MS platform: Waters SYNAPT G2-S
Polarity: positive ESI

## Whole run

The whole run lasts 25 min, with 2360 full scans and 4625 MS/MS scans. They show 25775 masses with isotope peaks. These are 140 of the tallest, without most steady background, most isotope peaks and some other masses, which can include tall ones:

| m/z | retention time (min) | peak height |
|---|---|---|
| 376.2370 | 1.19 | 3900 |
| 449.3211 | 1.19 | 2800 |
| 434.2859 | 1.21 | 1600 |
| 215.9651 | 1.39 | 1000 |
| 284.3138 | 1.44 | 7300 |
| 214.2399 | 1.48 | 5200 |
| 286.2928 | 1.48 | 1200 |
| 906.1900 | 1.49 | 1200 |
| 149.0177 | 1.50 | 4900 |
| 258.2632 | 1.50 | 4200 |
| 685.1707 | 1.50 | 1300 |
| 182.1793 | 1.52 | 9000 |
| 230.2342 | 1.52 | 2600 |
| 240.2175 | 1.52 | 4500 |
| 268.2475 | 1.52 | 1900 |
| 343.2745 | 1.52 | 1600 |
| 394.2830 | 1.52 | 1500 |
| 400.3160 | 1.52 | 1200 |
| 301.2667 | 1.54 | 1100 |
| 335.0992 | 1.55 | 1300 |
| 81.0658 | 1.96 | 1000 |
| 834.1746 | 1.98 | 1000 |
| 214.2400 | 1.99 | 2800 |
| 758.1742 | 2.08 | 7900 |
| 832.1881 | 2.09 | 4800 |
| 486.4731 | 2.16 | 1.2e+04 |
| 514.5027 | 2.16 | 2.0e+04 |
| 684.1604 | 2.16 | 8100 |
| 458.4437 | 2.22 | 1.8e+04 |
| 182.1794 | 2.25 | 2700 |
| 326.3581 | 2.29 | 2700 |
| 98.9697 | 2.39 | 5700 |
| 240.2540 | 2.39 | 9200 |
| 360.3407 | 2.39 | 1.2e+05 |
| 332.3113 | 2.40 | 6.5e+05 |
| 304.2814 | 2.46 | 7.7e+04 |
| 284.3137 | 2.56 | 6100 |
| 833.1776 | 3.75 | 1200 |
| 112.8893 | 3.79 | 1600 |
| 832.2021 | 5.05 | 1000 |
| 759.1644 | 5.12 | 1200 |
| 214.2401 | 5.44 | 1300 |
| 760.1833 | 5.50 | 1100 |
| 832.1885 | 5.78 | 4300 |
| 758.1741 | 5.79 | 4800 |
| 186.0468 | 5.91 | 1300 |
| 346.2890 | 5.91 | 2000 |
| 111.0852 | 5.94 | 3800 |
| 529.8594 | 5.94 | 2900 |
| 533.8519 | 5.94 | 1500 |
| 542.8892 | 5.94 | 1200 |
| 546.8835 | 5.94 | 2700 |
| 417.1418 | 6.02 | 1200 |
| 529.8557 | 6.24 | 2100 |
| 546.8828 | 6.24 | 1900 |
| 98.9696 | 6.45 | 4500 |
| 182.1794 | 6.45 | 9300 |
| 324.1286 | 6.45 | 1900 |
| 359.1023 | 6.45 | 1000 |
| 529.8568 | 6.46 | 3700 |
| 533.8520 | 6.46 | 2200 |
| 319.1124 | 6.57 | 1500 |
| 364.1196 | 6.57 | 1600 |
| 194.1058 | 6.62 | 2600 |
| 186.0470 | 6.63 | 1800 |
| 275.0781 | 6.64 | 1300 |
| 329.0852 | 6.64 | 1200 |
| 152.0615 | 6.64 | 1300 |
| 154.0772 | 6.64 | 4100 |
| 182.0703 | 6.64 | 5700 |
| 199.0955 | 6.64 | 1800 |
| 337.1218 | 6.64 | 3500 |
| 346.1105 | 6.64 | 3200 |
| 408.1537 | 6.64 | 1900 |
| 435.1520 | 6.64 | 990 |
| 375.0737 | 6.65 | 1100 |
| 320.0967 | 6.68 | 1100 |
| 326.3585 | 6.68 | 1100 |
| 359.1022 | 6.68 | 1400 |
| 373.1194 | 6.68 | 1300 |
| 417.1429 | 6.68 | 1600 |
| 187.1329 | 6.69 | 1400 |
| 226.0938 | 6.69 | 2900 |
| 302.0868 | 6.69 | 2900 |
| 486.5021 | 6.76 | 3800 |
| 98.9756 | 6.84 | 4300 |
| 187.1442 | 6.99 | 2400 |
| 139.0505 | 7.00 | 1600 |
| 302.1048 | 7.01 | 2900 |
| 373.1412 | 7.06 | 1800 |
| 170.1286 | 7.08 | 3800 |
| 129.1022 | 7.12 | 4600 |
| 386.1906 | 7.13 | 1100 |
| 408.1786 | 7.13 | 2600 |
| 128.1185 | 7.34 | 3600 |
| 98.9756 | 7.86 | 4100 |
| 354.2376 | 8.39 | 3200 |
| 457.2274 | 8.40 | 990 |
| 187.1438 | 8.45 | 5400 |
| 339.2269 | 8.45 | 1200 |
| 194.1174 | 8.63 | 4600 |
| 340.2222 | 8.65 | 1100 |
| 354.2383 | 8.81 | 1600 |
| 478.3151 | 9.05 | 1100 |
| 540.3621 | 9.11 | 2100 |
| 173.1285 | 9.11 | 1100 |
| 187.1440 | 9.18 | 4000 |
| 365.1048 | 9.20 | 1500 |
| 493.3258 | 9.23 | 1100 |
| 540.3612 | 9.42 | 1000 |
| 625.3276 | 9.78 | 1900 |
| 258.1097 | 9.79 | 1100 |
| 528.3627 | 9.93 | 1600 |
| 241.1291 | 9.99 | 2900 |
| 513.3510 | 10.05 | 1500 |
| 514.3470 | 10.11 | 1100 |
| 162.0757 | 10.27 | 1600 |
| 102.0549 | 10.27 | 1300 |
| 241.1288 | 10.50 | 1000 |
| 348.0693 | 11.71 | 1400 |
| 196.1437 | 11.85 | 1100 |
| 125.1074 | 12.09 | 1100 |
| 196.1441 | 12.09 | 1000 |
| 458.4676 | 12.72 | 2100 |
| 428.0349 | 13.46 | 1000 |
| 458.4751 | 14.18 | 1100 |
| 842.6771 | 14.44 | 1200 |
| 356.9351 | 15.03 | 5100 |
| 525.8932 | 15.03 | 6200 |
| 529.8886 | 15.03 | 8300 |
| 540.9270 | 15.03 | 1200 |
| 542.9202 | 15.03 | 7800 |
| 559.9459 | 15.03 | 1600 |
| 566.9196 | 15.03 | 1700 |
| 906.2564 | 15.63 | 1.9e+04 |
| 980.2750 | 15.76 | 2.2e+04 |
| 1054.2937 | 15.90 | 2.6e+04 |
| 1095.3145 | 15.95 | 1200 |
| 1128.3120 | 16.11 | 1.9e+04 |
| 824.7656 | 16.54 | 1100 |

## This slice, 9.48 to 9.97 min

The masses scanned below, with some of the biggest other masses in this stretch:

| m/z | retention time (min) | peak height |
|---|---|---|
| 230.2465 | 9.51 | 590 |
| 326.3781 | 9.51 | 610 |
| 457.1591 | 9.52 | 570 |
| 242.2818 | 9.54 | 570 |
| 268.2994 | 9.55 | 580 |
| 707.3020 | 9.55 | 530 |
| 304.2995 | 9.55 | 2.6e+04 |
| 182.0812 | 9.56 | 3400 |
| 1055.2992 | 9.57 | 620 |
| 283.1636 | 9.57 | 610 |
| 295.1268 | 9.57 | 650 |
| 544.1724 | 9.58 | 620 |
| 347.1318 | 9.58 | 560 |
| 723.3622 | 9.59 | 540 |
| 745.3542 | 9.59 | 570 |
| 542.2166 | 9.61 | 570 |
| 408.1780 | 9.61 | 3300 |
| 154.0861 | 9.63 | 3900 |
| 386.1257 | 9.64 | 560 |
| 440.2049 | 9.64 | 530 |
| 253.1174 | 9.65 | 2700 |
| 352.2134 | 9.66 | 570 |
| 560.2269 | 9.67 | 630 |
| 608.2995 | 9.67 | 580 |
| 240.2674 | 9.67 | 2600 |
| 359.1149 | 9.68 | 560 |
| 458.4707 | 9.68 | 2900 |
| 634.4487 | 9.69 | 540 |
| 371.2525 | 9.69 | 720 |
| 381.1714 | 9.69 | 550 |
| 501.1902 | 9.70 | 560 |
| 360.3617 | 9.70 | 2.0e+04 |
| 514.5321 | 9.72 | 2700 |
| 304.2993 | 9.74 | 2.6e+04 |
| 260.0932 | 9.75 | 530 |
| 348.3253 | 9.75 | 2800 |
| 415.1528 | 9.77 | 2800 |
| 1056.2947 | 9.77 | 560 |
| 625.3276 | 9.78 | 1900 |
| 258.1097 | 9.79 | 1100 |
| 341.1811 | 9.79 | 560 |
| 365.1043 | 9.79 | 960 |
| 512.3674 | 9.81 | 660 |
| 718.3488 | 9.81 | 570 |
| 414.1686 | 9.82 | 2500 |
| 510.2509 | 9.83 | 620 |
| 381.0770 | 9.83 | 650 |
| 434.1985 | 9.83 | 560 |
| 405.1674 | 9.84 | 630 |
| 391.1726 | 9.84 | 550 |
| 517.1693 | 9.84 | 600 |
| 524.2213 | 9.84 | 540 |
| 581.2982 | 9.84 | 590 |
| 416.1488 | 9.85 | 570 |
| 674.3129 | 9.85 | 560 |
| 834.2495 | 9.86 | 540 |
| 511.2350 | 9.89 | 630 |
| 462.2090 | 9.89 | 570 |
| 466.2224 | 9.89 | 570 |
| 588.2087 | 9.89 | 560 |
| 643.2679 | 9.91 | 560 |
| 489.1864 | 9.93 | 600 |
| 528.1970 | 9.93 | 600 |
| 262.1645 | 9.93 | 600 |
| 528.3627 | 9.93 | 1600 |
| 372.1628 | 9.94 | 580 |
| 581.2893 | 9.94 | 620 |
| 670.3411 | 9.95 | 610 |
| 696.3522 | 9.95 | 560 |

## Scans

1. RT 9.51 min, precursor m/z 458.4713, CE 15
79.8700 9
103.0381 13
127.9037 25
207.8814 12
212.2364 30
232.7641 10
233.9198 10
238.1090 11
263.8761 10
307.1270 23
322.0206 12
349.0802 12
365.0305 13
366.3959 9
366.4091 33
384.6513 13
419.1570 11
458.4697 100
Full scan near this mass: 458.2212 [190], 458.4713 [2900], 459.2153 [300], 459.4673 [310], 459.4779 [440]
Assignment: Tentative composition C32H60N+. A better scan would help confirm this.

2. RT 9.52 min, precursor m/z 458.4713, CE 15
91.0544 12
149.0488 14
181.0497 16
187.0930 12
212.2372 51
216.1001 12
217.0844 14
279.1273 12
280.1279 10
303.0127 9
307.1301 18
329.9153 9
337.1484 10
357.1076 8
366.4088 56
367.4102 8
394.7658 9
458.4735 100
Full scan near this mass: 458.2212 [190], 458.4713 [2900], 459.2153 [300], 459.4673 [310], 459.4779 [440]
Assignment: C32H60N+; most likely C32H60N as [M]+. No structure assigned.

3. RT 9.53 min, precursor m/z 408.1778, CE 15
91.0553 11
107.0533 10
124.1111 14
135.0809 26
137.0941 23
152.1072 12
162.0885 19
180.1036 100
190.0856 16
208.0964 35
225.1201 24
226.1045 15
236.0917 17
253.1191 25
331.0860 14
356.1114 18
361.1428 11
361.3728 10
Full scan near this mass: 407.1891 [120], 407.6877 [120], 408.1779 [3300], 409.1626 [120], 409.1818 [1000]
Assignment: Ranked ion formulas (unconfirmed): C16H30N3O7S+, score 0.10. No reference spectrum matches.

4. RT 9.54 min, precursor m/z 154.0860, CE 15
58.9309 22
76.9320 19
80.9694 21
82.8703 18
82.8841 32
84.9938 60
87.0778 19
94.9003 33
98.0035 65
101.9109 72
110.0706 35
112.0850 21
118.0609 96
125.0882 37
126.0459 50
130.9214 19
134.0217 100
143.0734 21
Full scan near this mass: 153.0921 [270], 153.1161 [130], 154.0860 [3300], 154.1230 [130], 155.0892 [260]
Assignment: Tentative composition C8H12NO2+. A better scan would help confirm this. Much of the strong signal is not assigned to this ion.

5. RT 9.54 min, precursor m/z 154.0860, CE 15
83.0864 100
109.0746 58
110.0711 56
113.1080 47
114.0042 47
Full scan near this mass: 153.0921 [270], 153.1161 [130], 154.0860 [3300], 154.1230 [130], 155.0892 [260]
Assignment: Tentative composition C8H12NO2+.
Fragment ions: 83.0864 C6H11+

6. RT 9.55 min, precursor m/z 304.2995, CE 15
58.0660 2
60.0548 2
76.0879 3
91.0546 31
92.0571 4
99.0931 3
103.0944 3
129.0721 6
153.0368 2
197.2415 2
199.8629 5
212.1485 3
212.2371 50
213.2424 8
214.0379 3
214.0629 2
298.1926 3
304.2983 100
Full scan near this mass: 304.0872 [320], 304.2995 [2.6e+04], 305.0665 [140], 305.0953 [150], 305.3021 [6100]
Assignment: Ion formula C21H38N+; adduct and structure open. Class: Benzene and substituted derivatives.
Fragment ions: 304.2983 precursor; 212.2371 C14H30N+; 91.0546 C7H7+; 58.0660 C3H8N+

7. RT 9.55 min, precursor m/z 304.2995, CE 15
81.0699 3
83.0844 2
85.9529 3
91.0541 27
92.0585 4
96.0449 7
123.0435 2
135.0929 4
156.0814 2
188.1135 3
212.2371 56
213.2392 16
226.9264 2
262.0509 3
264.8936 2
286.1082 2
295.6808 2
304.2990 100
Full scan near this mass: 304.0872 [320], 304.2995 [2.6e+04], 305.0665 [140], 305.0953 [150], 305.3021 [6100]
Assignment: Ion formula C21H38N+; adduct and structure open. Class: Benzene and substituted derivatives. A better scan would help confirm this.
Fragment ions: 304.2990 precursor; 212.2371 C14H30N+; 91.0541 C7H7+; 81.0699 C6H9+

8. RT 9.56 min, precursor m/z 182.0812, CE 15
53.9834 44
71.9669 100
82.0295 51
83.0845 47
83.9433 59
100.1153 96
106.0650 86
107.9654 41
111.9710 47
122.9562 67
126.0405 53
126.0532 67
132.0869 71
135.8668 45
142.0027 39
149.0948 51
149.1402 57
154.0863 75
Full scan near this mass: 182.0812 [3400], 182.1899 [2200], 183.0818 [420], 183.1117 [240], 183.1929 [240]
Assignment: Tentative composition C9H12NO3+. A better scan would help confirm this. Much of the strong signal is not assigned to this ion.

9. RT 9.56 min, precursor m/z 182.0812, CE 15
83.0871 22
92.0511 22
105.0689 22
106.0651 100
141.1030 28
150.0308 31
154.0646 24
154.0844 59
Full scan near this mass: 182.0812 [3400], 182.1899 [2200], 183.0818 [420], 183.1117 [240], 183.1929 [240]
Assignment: Tentative composition C9H12NO3+.
Fragment ions: 154.0844 C8H12NO2+; 106.0651 C7H8N+; 105.0689 C8H9+

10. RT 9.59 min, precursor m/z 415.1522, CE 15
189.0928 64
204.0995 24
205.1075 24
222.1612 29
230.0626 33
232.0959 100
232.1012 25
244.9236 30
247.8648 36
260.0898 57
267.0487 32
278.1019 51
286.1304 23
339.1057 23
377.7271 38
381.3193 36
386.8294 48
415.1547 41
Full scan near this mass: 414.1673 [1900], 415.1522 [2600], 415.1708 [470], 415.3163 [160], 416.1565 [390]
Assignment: No formula scored well. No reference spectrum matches.

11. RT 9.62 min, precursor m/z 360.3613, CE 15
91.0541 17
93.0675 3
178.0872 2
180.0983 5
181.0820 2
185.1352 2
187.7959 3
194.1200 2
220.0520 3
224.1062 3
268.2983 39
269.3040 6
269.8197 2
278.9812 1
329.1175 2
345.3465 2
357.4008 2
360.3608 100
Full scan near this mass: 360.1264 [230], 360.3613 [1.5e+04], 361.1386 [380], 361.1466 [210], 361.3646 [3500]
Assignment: [M]+ of C25H46N; a weak lead is Cetalkonium, CCCCCCCCCCCCCCCC[N+](C)(C)Cc1ccccc1 or something close to it.
Fragment ions: 360.3608 precursor; 268.2983 C18H38N+; 91.0541 C7H7+

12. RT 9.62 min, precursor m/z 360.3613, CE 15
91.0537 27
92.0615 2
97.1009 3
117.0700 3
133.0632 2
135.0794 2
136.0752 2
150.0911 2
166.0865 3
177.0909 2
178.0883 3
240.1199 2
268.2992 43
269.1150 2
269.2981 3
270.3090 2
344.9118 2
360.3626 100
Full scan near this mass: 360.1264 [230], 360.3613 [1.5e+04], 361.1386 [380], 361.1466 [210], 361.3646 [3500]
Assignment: [M]+ of C25H46N; a weak lead is Cetalkonium, CCCCCCCCCCCCCCCC[N+](C)(C)Cc1ccccc1 or something close to it. Class: Benzene and substituted derivatives. A better scan would help confirm this.
Fragment ions: 360.3626 precursor; 268.2992 C18H38N+; 117.0700 C9H9+; 97.1009 C7H13+; 91.0537 C7H7+

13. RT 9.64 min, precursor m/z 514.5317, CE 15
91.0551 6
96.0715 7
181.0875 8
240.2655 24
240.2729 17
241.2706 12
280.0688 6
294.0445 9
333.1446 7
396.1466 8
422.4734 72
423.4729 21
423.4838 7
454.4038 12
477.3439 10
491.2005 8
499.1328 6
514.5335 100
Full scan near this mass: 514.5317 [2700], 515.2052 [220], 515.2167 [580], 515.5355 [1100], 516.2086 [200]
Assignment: Ranked ion formulas (unconfirmed): C36H68N+, score 0.12. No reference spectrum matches.

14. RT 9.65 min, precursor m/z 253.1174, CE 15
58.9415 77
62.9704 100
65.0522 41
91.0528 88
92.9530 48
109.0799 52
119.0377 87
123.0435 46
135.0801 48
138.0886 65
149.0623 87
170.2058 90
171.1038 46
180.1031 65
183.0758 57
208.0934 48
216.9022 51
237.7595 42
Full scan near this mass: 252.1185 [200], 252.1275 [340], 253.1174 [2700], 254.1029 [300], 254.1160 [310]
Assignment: No formula scored well. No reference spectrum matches.

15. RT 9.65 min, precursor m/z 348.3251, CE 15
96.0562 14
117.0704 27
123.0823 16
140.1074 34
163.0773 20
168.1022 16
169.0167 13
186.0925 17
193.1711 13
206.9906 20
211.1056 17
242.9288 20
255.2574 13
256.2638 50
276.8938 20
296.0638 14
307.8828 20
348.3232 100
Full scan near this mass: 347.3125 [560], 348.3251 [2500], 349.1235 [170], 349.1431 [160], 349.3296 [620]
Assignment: Ranked ion formulas (unconfirmed): C23H42NO+, score 0.27. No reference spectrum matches.

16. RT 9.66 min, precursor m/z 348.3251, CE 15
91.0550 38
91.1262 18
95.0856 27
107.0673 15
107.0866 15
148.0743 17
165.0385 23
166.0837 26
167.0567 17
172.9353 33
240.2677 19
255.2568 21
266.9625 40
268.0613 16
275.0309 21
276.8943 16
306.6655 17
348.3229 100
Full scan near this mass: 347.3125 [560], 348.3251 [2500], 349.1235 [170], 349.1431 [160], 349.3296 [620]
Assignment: By mass alone: 107.0866 C8H11+, 95.0856 C7H11+. No formula scored well. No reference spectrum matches.

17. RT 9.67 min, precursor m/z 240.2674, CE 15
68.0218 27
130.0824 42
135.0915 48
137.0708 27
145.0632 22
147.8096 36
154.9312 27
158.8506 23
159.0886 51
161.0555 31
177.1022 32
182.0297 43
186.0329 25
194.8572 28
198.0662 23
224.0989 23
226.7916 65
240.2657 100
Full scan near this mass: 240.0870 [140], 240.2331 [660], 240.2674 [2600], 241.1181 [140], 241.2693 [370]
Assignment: Ion formula C16H34N+; adduct and structure open. May be an in-source fragment. Much of the strong signal is not assigned to this ion.

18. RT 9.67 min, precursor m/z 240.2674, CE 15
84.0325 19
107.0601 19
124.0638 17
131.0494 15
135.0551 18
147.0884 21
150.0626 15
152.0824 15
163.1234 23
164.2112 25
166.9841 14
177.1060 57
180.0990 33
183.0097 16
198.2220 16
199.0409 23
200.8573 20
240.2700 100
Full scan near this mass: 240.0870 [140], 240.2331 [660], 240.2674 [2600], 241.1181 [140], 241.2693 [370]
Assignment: Ion formula C16H34N+; adduct and structure open. May be an in-source fragment. Much of the strong signal is not assigned to this ion.

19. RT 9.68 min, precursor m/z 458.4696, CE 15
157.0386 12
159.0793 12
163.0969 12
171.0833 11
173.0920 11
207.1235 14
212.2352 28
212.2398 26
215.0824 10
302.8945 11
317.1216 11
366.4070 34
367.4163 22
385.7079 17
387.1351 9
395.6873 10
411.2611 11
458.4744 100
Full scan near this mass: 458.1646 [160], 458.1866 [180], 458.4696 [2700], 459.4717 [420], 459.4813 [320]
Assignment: Tentative composition C32H60N+.

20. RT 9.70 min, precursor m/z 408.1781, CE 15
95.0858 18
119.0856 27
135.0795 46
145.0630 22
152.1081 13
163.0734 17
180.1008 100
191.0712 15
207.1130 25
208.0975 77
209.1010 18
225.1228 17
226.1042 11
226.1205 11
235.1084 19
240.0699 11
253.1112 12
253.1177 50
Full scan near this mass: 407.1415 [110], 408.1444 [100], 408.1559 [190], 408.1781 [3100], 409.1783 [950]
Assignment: By mass alone: 152.1081 C9H14NO+, 95.0858 C7H11+. Ranked ion formulas (unconfirmed): C17H31NO8P+, score 0.15. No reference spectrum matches.

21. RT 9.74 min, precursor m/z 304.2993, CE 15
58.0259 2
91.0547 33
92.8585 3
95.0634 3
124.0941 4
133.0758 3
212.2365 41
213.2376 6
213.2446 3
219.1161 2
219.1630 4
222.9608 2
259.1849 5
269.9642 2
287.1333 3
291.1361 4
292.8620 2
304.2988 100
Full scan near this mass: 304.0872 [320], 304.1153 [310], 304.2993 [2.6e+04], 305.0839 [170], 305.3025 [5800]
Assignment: [M]+ of C21H38N; a weak lead is Benzododecinium, CCCCCCCCCCCC[N+](C)(C)Cc1ccccc1 or something close to it. Class: Benzene and substituted derivatives.
Fragment ions: 304.2988 precursor; 212.2365 C14H30N+; 91.0547 C7H7+

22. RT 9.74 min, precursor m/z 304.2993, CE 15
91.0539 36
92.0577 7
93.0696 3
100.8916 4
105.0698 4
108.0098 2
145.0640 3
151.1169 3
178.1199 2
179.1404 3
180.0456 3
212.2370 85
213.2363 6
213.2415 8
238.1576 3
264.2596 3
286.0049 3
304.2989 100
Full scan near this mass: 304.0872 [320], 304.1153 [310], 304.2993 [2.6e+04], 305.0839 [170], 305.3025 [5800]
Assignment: [M]+ of C21H38N; a weak lead is Benzododecinium, CCCCCCCCCCCC[N+](C)(C)Cc1ccccc1 or something close to it. Class: Benzene and substituted derivatives. A better scan would help confirm this.
Fragment ions: 304.2989 precursor; 212.2370 C14H30N+; 105.0698 C8H9+; 93.0696 C7H9+; 91.0539 C7H7+

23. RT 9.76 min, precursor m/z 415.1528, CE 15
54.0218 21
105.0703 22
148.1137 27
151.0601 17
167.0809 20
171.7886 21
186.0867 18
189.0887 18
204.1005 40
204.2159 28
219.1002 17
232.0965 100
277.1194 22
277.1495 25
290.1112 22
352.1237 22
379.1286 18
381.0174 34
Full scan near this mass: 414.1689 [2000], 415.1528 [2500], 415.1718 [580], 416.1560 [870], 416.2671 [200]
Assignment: Precursor loses 2 H2O to 379.1286. No formula scored well. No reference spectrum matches.

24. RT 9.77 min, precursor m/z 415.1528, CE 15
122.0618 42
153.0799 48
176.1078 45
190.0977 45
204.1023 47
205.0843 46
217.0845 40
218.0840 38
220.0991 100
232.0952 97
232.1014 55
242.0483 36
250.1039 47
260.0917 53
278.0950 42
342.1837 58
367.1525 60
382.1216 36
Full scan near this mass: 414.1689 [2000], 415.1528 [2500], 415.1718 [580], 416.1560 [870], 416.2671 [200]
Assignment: No formula scored well. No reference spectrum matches.

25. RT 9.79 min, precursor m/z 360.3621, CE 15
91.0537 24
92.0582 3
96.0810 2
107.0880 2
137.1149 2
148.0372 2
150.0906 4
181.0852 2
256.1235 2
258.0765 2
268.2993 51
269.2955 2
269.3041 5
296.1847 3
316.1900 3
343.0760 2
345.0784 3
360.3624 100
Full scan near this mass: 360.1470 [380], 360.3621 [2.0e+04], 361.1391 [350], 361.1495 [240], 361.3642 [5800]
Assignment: [M]+ of C25H46N; a weak lead is Cetalkonium, CCCCCCCCCCCCCCCC[N+](C)(C)Cc1ccccc1 or something close to it. Class: Benzene and substituted derivatives.
Fragment ions: 360.3624 precursor; 268.2993 C18H38N+; 96.0810 C6H10N+; 91.0537 C7H7+

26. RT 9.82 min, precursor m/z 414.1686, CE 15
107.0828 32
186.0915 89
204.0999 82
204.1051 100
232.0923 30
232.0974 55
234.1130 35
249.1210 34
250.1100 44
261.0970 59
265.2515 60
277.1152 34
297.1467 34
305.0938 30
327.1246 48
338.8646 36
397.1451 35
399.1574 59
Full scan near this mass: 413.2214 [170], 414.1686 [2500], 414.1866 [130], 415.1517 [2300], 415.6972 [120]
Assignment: Ranked ion formulas (unconfirmed): C18H28N3O6S+, score 0.49. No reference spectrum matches.

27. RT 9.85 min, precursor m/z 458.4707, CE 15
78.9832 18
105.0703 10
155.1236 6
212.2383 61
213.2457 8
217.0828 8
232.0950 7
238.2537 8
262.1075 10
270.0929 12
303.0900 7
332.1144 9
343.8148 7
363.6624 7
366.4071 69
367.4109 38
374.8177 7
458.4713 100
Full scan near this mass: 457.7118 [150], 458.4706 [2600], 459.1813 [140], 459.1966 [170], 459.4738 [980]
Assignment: C32H60N+; most likely C32H60N as [M]+. No structure assigned.
Fragment ions: 458.4713 precursor; 366.4071 C25H52N+; 238.2537 C16H32N+; 212.2383 C14H30N+; 105.0703 C8H9+
Candidates, with the chance of each: benzyl-didodecyl-methylazanium, CCCCCCCCCCCC[N+](C)(CCCCCCCCCCCC)Cc1ccccc1 as [M]+: 0.45; N-dodecyl-N-(2-phenylethyl)dodecan-1-amine, CCCCCCCCCCCCN(CCCCCCCCCCCC)CCc1ccccc1 as [M+H]+: 0.05; N-benzyl-N-methyltetracosan-1-amine, CCCCCCCCCCCCCCCCCCCCCCCCN(C)Cc1ccccc1 as [M+H]+: 0.04; none of these: 0.46

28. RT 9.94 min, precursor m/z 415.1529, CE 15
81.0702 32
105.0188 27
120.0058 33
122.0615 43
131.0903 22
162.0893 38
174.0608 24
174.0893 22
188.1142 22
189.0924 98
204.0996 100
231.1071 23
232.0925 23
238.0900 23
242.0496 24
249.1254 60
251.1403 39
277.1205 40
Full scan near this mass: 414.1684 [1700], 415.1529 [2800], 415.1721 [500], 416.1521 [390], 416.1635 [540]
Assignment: By mass alone: 81.0702 C6H9+. No formula scored well. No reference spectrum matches.

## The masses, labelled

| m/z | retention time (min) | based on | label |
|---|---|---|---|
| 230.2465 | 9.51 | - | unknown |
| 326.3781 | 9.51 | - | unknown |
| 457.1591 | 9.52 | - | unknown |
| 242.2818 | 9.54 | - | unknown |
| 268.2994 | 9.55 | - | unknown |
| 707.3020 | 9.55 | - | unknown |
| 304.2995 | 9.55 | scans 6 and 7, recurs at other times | C21H38N+ (perhaps background, or a peak's tail) |
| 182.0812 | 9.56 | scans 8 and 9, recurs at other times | tentatively C9H12NO3+ (the spectrum may be mixed) (perhaps background, or a peak's tail) |
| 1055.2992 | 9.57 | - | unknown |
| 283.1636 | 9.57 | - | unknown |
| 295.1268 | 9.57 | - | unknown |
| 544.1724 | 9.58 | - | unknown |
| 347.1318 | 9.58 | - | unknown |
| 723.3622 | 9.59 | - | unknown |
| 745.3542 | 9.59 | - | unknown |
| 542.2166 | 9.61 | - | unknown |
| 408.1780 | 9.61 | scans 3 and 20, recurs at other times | unknown (perhaps background, or a peak's tail) |
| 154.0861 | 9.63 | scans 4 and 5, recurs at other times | tentatively C8H12NO2+ (the spectrum may be mixed) (perhaps background, or a peak's tail) |
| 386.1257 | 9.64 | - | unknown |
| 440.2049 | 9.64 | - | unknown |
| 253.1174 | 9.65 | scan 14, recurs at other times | unknown (perhaps background, or a peak's tail) |
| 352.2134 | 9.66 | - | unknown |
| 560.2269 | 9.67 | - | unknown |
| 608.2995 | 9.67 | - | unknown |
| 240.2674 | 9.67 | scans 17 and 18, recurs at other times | probably C16H34N+ (the spectrum may be mixed) (perhaps background, or a peak's tail) |
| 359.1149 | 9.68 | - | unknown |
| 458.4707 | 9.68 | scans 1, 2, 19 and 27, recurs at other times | probably C32H60N [M]+ (perhaps background, or a peak's tail) |
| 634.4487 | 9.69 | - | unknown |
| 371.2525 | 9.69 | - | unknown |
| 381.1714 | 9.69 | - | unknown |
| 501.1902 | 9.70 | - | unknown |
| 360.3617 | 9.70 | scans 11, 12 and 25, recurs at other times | tentatively Cetalkonium or an isomer, C25H46N [M]+, usually a lab contaminant (perhaps background, or a peak's tail) |
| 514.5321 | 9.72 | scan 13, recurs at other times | unknown (perhaps background, or a peak's tail) |
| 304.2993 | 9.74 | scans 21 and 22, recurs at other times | tentatively Benzododecinium or an isomer, C21H38N [M]+, usually a lab contaminant (perhaps background, or a peak's tail) |
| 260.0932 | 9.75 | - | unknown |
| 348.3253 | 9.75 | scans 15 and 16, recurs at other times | unknown (perhaps background, or a peak's tail) |
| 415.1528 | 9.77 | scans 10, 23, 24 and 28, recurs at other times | unknown (perhaps background, or a peak's tail) |
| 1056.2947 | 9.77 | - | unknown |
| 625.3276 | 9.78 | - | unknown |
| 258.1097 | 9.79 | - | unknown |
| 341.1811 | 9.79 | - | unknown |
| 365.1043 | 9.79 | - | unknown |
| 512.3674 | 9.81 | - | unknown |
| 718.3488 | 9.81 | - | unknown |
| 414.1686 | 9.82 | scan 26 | unknown |
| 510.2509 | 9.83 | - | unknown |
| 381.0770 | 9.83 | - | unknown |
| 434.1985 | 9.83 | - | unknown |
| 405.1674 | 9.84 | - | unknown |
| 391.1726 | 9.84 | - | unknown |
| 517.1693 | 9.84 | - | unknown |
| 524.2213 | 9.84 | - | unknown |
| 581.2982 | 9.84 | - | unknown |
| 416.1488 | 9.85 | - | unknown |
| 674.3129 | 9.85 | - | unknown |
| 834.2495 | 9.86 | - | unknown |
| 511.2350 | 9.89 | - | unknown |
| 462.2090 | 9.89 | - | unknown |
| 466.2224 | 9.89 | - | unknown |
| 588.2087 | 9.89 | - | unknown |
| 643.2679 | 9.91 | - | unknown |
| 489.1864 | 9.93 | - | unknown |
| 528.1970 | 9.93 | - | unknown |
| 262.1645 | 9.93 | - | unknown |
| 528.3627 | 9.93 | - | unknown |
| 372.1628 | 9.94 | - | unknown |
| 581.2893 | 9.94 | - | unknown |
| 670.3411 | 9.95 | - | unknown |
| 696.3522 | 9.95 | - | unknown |